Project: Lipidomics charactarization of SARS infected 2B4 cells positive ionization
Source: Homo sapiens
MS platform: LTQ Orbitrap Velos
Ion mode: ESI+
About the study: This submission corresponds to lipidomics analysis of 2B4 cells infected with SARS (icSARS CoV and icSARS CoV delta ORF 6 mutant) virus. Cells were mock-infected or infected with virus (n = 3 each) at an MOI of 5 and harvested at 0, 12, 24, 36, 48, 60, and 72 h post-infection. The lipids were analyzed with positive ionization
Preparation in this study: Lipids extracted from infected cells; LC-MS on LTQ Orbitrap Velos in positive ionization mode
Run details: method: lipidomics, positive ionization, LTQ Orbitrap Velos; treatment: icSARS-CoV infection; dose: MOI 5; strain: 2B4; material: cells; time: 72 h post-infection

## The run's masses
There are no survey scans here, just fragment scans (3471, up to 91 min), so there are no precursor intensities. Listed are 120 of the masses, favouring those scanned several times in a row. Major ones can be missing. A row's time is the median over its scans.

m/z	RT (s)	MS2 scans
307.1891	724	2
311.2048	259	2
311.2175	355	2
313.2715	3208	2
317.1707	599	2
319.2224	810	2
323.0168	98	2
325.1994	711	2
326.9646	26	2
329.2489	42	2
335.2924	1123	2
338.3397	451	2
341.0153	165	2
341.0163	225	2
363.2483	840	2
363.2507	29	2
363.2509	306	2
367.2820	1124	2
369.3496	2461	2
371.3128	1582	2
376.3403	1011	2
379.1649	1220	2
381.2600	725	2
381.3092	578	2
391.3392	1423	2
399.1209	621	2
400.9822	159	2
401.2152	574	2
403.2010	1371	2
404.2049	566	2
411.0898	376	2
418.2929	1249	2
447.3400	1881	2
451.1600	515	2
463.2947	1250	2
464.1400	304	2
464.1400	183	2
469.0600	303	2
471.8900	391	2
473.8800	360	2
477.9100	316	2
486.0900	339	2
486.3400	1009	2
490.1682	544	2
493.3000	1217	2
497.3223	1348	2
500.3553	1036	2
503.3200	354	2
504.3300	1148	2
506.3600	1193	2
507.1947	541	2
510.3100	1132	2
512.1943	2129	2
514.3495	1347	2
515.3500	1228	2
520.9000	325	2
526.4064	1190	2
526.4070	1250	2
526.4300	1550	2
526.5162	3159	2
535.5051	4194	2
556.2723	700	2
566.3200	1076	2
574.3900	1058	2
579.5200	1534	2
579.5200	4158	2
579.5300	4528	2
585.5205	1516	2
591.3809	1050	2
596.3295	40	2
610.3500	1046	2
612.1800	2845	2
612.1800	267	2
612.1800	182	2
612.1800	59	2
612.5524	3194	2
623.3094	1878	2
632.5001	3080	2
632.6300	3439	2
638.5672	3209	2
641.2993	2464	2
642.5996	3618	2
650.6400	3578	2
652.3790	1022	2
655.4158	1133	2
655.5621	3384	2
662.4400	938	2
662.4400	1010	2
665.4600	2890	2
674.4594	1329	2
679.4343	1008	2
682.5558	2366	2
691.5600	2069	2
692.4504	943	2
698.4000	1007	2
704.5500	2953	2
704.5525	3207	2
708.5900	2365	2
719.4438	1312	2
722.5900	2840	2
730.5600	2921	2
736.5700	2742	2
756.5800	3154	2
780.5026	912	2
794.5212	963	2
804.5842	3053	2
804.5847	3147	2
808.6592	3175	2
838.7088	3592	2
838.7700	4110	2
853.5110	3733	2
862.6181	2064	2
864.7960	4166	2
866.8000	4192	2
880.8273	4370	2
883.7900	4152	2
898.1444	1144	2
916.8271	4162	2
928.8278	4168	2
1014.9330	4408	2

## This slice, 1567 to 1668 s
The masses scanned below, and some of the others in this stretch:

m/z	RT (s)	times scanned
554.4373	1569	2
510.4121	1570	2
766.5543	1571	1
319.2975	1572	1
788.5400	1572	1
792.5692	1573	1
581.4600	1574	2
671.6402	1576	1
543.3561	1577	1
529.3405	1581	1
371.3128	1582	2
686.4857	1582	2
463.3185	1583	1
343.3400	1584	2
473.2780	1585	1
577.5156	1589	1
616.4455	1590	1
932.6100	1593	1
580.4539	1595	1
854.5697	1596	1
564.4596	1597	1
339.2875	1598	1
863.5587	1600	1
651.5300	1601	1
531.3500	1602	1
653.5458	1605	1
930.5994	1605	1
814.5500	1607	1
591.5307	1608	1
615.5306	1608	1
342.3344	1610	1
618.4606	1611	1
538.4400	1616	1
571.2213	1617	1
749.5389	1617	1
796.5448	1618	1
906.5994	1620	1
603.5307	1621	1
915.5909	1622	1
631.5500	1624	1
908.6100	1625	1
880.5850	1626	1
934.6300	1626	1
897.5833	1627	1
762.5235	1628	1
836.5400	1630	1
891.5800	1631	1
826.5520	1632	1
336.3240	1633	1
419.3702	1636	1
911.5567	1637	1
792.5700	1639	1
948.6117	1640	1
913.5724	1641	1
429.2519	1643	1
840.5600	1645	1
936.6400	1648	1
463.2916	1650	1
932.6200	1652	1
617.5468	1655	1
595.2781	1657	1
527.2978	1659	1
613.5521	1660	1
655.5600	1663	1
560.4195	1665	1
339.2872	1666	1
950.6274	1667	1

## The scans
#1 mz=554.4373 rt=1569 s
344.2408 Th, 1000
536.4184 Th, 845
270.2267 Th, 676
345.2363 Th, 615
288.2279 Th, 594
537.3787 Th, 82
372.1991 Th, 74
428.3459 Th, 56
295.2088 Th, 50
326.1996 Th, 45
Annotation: Best ion formula, uncertain: C32H60NO6+. A better scan would help confirm this.

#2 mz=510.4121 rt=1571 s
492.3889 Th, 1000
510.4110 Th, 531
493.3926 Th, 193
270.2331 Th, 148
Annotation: Composition C30H56NO5+; not identified further. A better scan would help confirm this. Much of the strong signal is not assigned to this ion.

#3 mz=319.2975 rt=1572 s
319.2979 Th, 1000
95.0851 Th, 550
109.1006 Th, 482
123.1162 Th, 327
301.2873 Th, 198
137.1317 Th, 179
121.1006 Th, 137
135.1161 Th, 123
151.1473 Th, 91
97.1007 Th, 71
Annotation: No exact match. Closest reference: FA 18:2 ([M+H-H2O]+ 263.2369), shifted by +56.0626 (+C4H8). That gives C22H39O+. Reads as C4H8 more (longer chain).
Annotated peaks: 319.2979 = C22H39O+ precursor; 301.2873 = C22H37+; 151.1473 = C11H19+; 137.1317 = C10H17+; 135.1161 = C10H15+; 123.1162 = C9H15+; 121.1006 = C9H13+; 109.1006 = C8H13+; 97.1007 = C7H13+; 95.0851 = C7H11+

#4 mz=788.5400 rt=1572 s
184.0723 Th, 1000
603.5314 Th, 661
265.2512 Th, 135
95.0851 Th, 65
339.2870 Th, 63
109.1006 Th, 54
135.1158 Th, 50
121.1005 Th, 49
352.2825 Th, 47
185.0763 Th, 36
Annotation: phosphatidylserine; PS 36:2; C42H78NO10P; [M+H]+. Only the total of carbons and double bonds is known.
Annotated peaks: 603.5314 = C39H71O4+; 352.2825 = C21H38NO3+; 339.2870 = C21H39O3+; 265.2512 = C18H33O+; 135.1158 = C10H15+; 121.1005 = C9H13+; 109.1006 = C8H13+; 95.0851 = C7H11+

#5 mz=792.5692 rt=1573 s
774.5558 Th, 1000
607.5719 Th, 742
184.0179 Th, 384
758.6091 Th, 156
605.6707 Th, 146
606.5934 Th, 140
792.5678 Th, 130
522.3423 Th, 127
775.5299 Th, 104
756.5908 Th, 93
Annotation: Composition C42H83NO10P+; not identified further.

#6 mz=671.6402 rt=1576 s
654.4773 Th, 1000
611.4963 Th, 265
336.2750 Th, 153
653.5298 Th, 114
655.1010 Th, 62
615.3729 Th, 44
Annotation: Best ion formula, uncertain: C44H83N2O2+. This ion alone may not settle the call. Much of the strong signal is not assigned to this ion.

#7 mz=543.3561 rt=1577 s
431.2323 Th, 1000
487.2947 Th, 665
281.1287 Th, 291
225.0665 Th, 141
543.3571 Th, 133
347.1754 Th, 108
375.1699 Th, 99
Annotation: Ion C33H52O4P+, likely [M+H]+ of C33H51O4P; structure open.
Annotated peaks: 543.3571 = C33H52O4P+ precursor; 487.2947 = C29H44O4P+; 431.2323 = C25H36O4P+; 375.1699 = C21H28O4P+; 347.1754 = C20H28O3P+; 281.1287 = C15H22O3P+; 225.0665 = C11H14O3P+

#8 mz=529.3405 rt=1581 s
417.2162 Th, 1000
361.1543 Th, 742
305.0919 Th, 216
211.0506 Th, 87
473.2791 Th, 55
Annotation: Best ion formula, uncertain: C32H50O4P+.
Annotated peaks: 473.2791 = C28H42O4P+; 417.2162 = C24H34O4P+; 361.1543 = C20H26O4P+; 305.0919 = C16H18O4P+; 211.0506 = C10H12O3P+

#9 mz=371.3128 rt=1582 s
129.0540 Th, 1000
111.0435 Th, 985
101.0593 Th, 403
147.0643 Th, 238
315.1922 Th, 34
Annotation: [M+H]+ of C22H42O4, probably Di(2-ethylhexyl) adipate, CCCCC(CC)COC(=O)CCCCC(=O)OCC(CC)CCCC. Likely class: Fatty Acyls.
Annotated peaks: 147.0643 = C6H11O4+; 129.0540 = C6H9O3+; 111.0435 = C6H7O2+; 101.0593 = C5H9O2+
Structure candidates for C22H42O4 [M+H]+, most likely first: 76% Di(2-ethylhexyl) adipate, CCCCC(CC)COC(=O)CCCCC(=O)OCC(CC)CCCC; 7% Dioctyl adipate, CCCCCCCCOC(=O)CCCCC(=O)OCCCCCCCC; 17% none of these

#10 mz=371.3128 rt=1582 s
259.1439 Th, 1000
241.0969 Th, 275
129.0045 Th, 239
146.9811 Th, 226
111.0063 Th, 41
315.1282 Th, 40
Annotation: Composition C22H43O4+; not identified further. A better scan would help confirm this. Much of the strong signal is not assigned to this ion.

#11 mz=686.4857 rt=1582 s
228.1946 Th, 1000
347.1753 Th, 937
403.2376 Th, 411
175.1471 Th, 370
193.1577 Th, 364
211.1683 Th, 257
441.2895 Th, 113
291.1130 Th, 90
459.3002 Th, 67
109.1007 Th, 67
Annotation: Ranked ion formulas (unconfirmed): C41H69NO5P+, score 0.14. Small ions: 109.1007 C8H13+.

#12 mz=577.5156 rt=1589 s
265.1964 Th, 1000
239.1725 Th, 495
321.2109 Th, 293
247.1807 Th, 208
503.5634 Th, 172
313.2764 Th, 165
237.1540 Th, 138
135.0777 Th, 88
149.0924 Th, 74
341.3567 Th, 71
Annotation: Composition C37H69O4+; not identified further. A better scan would help confirm this.

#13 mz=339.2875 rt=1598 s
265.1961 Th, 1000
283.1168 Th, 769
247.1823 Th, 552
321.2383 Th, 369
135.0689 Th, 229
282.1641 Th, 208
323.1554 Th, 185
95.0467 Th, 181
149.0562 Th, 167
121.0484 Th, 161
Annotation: Best ion formula, uncertain: C21H39O3+. A better scan would help confirm this. Much of the strong signal is not assigned to this ion.

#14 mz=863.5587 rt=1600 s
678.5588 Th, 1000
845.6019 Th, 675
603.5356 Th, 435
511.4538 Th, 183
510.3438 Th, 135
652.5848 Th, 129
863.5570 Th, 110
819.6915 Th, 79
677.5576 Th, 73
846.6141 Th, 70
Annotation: Best ion formula, uncertain: C45H84O13P+.

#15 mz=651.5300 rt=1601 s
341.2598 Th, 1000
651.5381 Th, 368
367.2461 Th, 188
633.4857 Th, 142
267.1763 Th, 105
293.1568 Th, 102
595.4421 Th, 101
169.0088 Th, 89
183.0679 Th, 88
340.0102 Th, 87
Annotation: Composition C43H71O4+; not identified further. A better scan would help confirm this. Much of the strong signal is not assigned to this ion.

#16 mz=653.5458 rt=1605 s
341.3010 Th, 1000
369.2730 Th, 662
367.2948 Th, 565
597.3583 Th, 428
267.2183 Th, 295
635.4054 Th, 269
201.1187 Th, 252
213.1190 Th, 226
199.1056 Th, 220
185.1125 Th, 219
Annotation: Composition C43H73O4+; not identified further. A better scan would help confirm this. Much of the strong signal is not assigned to this ion.

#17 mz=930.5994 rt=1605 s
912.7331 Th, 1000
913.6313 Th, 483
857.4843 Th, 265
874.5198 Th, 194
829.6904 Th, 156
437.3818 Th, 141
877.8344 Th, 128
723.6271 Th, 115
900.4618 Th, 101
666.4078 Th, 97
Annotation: Best ion formula, uncertain: C49H89NO13P+. A better scan would help confirm this. Much of the strong signal is not assigned to this ion.

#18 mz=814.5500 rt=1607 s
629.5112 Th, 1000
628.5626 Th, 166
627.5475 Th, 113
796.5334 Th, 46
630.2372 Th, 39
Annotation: A weak lead: PS 36:0, C42H82NO10P, [M+Na]+. This ion alone may not settle the call.
Annotated peaks: 629.5112 = C40H69O5+

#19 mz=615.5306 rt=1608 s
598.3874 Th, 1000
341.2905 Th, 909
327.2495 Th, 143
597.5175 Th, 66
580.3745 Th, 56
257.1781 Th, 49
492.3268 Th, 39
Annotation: Best ion formula, uncertain: C40H71O4+. A better scan would help confirm this. Much of the strong signal is not assigned to this ion.

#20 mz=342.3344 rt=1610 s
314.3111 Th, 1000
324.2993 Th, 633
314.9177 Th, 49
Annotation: Best ion formula, uncertain: C21H44NO2+. Much of the strong signal is not assigned to this ion.

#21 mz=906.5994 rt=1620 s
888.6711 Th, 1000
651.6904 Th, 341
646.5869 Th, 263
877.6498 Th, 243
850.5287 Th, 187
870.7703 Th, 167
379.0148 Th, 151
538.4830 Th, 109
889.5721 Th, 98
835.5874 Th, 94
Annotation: Best ion formula, uncertain: C47H89NO13P+. This ion alone may not settle the call. Much of the strong signal is not assigned to this ion.

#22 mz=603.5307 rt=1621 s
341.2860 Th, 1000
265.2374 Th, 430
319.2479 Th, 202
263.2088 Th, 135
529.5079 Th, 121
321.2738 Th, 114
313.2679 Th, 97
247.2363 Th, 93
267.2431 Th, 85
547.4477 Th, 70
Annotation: Best ion formula, uncertain: C39H71O4+. A better scan would help confirm this. Much of the strong signal is not assigned to this ion.

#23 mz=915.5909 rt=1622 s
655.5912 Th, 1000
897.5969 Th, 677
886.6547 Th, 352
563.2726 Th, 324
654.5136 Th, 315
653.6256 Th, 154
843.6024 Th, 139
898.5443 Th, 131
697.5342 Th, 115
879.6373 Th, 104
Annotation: Best ion formula, uncertain: C49H88O13P+. A better scan would help confirm this.

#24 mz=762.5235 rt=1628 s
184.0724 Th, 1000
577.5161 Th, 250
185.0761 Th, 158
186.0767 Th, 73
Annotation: Ion C40H77NO10P+, likely [M+H]+ of C40H76NO10P; structure open.
Annotated peaks: 577.5161 = C37H69O4+; 184.0724 = C5H15NO4P+

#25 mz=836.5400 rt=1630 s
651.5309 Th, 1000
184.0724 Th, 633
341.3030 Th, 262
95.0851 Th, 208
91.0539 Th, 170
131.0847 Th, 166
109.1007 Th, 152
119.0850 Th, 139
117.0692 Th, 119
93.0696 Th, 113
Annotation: [M+H]+ of PS 40:6, C46H78NO10P (rule-based lipid annotation). Only the total of carbons and double bonds is known.
Annotated peaks: 341.3030 = C21H41O3+; 131.0847 = C10H11+; 119.0850 = C9H11+; 117.0692 = C9H9+; 109.1007 = C8H13+; 95.0851 = C7H11+; 93.0696 = C7H9+; 91.0539 = C7H7+

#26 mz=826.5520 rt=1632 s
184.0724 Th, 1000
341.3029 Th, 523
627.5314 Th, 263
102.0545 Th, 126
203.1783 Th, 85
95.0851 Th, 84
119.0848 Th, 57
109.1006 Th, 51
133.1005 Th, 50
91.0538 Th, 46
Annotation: Ion C45H81NO10P+, likely [M+H]+ of C45H80NO10P; structure open. A better scan would help confirm this.
Annotated peaks: 627.5314 = C41H71O4+; 341.3029 = C21H41O3+; 203.1783 = C15H23+; 184.0724 = C5H15NO4P+; 133.1005 = C10H13+; 119.0848 = C9H11+; 109.1006 = C8H13+; 102.0545 = C4H8NO2+; 95.0851 = C7H11+; 91.0538 = C7H7+
Structure candidates for C45H80NO10P [M+H]+, most likely first: 20% CCCCCC=CCC=CCC=CCC=CCCCC(=O)OC(COC(=O)CCCCCCCCCCCCCCCCC)COP(=O)(O)OCCNCC(=O)O; 80% none of these

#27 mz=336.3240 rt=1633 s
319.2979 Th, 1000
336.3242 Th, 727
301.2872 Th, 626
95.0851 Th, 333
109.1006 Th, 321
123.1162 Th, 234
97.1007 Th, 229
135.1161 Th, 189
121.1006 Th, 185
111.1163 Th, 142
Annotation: A weak lead: FA 22:2 amide, C22H41NO, [M+H]+.
Annotated peaks: 336.3242 = C22H42NO+ precursor; 319.2979 = C22H39O+; 301.2872 = C22H37+; 135.1161 = C10H15+; 123.1162 = C9H15+; 121.1006 = C9H13+; 111.1163 = C8H15+; 109.1006 = C8H13+; 97.1007 = C7H13+; 95.0851 = C7H11+

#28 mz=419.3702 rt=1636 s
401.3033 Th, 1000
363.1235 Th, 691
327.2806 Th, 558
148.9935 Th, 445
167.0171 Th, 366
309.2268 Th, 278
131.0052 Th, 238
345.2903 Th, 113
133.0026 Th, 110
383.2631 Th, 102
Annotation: Best ion formula, uncertain: C24H51O5+. A better scan would help confirm this. Much of the strong signal is not assigned to this ion.

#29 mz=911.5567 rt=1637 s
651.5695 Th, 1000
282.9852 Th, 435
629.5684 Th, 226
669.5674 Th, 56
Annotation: Probably PI 38:3, C47H85O13P, as [M+Na]+. A better scan would help confirm this.
Annotated peaks: 651.5695 = C44H75O3+; 629.5684 = C38H77O6+

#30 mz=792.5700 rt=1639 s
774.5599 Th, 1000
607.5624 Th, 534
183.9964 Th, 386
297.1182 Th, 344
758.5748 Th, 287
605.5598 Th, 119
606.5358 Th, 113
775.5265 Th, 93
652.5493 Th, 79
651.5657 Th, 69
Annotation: PS 36:0, C42H82NO10P, [M+H]+; phosphatidylserine by its class-specific fragments.
Annotated peaks: 774.5599 = C42H81NO9P+; 652.5493 = C39H74NO6+; 651.5657 = C37H80O6P+; 607.5624 = C39H75O4+; 605.5598 = C36H78O4P+; 297.1182 = C14H19NO6+•

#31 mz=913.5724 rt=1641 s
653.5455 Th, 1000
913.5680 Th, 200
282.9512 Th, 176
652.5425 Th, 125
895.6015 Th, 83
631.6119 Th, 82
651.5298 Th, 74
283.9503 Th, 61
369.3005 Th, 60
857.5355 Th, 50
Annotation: A weak lead: PI 40:5, C49H85O13P, [M+H]+.

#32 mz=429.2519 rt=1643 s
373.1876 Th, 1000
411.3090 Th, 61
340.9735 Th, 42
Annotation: Ranked ion formulas (unconfirmed): C28H33N2O2+, score 0.15.

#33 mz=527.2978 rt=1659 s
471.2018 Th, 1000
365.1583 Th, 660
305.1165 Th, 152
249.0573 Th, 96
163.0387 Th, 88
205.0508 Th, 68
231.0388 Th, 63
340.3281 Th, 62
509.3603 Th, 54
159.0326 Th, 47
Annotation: Best ion formula, uncertain: C31H43O7+. A better scan would help confirm this. Much of the strong signal is not assigned to this ion.

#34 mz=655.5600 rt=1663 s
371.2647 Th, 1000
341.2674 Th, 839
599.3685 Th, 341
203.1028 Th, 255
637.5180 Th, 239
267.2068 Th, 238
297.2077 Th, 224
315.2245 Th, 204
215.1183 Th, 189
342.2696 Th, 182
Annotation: Best ion formula, uncertain: C43H75O4+. A better scan would help confirm this. Much of the strong signal is not assigned to this ion.

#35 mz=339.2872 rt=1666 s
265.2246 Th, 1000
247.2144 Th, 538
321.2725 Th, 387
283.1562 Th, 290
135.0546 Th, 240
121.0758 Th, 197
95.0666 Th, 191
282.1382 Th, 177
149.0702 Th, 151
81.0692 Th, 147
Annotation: Composition C21H39O3+; not identified further. A better scan would help confirm this. Much of the strong signal is not assigned to this ion.

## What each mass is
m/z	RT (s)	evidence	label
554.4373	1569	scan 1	tentatively C32H60NO6+
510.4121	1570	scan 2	probably C30H56NO5+ (the spectrum may be mixed)
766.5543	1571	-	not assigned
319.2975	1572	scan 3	C22H39O+
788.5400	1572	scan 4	PS 36:2, C42H78NO10P [M+H]+
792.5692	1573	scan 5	probably C42H83NO10P+
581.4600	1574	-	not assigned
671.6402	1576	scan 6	tentatively C44H83N2O2+ (the spectrum may be mixed)
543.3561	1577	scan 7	probably C33H51O4P [M+H]+
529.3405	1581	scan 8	tentatively C32H50O4P+
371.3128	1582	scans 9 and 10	likely Di(2-ethylhexyl) adipate, C22H42O4 [M+H]+, usually a lab contaminant
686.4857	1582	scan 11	not assigned
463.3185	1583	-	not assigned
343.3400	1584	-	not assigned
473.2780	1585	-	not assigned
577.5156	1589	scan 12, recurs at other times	probably C37H69O4+ (perhaps background, or a peak's tail)
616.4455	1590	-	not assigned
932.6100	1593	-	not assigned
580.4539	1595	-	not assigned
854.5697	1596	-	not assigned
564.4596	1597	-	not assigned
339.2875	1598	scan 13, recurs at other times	tentatively C21H39O3+ (the spectrum may be mixed) (perhaps background, or a peak's tail)
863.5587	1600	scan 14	tentatively C45H84O13P+
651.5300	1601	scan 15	probably C43H71O4+ (the spectrum may be mixed)
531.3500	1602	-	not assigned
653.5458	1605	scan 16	probably C43H73O4+ (the spectrum may be mixed)
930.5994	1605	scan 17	tentatively C49H89NO13P+ (the spectrum may be mixed)
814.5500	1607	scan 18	tentatively PS 36:0, C42H82NO10P [M+Na]+
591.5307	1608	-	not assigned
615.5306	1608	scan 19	tentatively C40H71O4+ (the spectrum may be mixed)
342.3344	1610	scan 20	tentatively C21H44NO2+ (the spectrum may be mixed)
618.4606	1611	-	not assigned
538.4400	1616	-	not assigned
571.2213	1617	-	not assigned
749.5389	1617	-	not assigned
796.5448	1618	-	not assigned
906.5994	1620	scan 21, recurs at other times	tentatively C47H89NO13P+ (the spectrum may be mixed) (perhaps background, or a peak's tail)
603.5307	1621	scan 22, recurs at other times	tentatively C39H71O4+ (the spectrum may be mixed) (perhaps background, or a peak's tail)
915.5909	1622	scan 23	tentatively C49H88O13P+
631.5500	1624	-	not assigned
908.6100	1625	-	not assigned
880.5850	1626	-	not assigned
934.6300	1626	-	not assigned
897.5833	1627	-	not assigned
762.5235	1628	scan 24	probably C40H76NO10P [M+H]+
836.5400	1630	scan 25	PS 40:6, C46H78NO10P [M+H]+
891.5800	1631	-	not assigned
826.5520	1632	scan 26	probably C45H80NO10P [M+H]+
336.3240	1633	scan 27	tentatively FA 22:2 amide, C22H41NO [M+H]+, usually a lab contaminant
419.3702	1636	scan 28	tentatively C24H51O5+ (the spectrum may be mixed)
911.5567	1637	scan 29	likely PI 38:3, C47H85O13P [M+Na]+
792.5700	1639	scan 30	PS 36:0, C42H82NO10P [M+H]+
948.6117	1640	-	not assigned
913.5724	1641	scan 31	tentatively PI 40:5, C49H85O13P [M+H]+
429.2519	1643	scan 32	not assigned
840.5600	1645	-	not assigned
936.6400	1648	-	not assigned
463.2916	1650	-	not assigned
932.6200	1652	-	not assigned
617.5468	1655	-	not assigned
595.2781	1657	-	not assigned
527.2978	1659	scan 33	tentatively C31H43O7+ (the spectrum may be mixed)
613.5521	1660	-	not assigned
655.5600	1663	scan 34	tentatively C43H75O4+ (the spectrum may be mixed)
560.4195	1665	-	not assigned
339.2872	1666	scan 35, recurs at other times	probably C21H39O3+ (the spectrum may be mixed) (perhaps background, or a peak's tail)
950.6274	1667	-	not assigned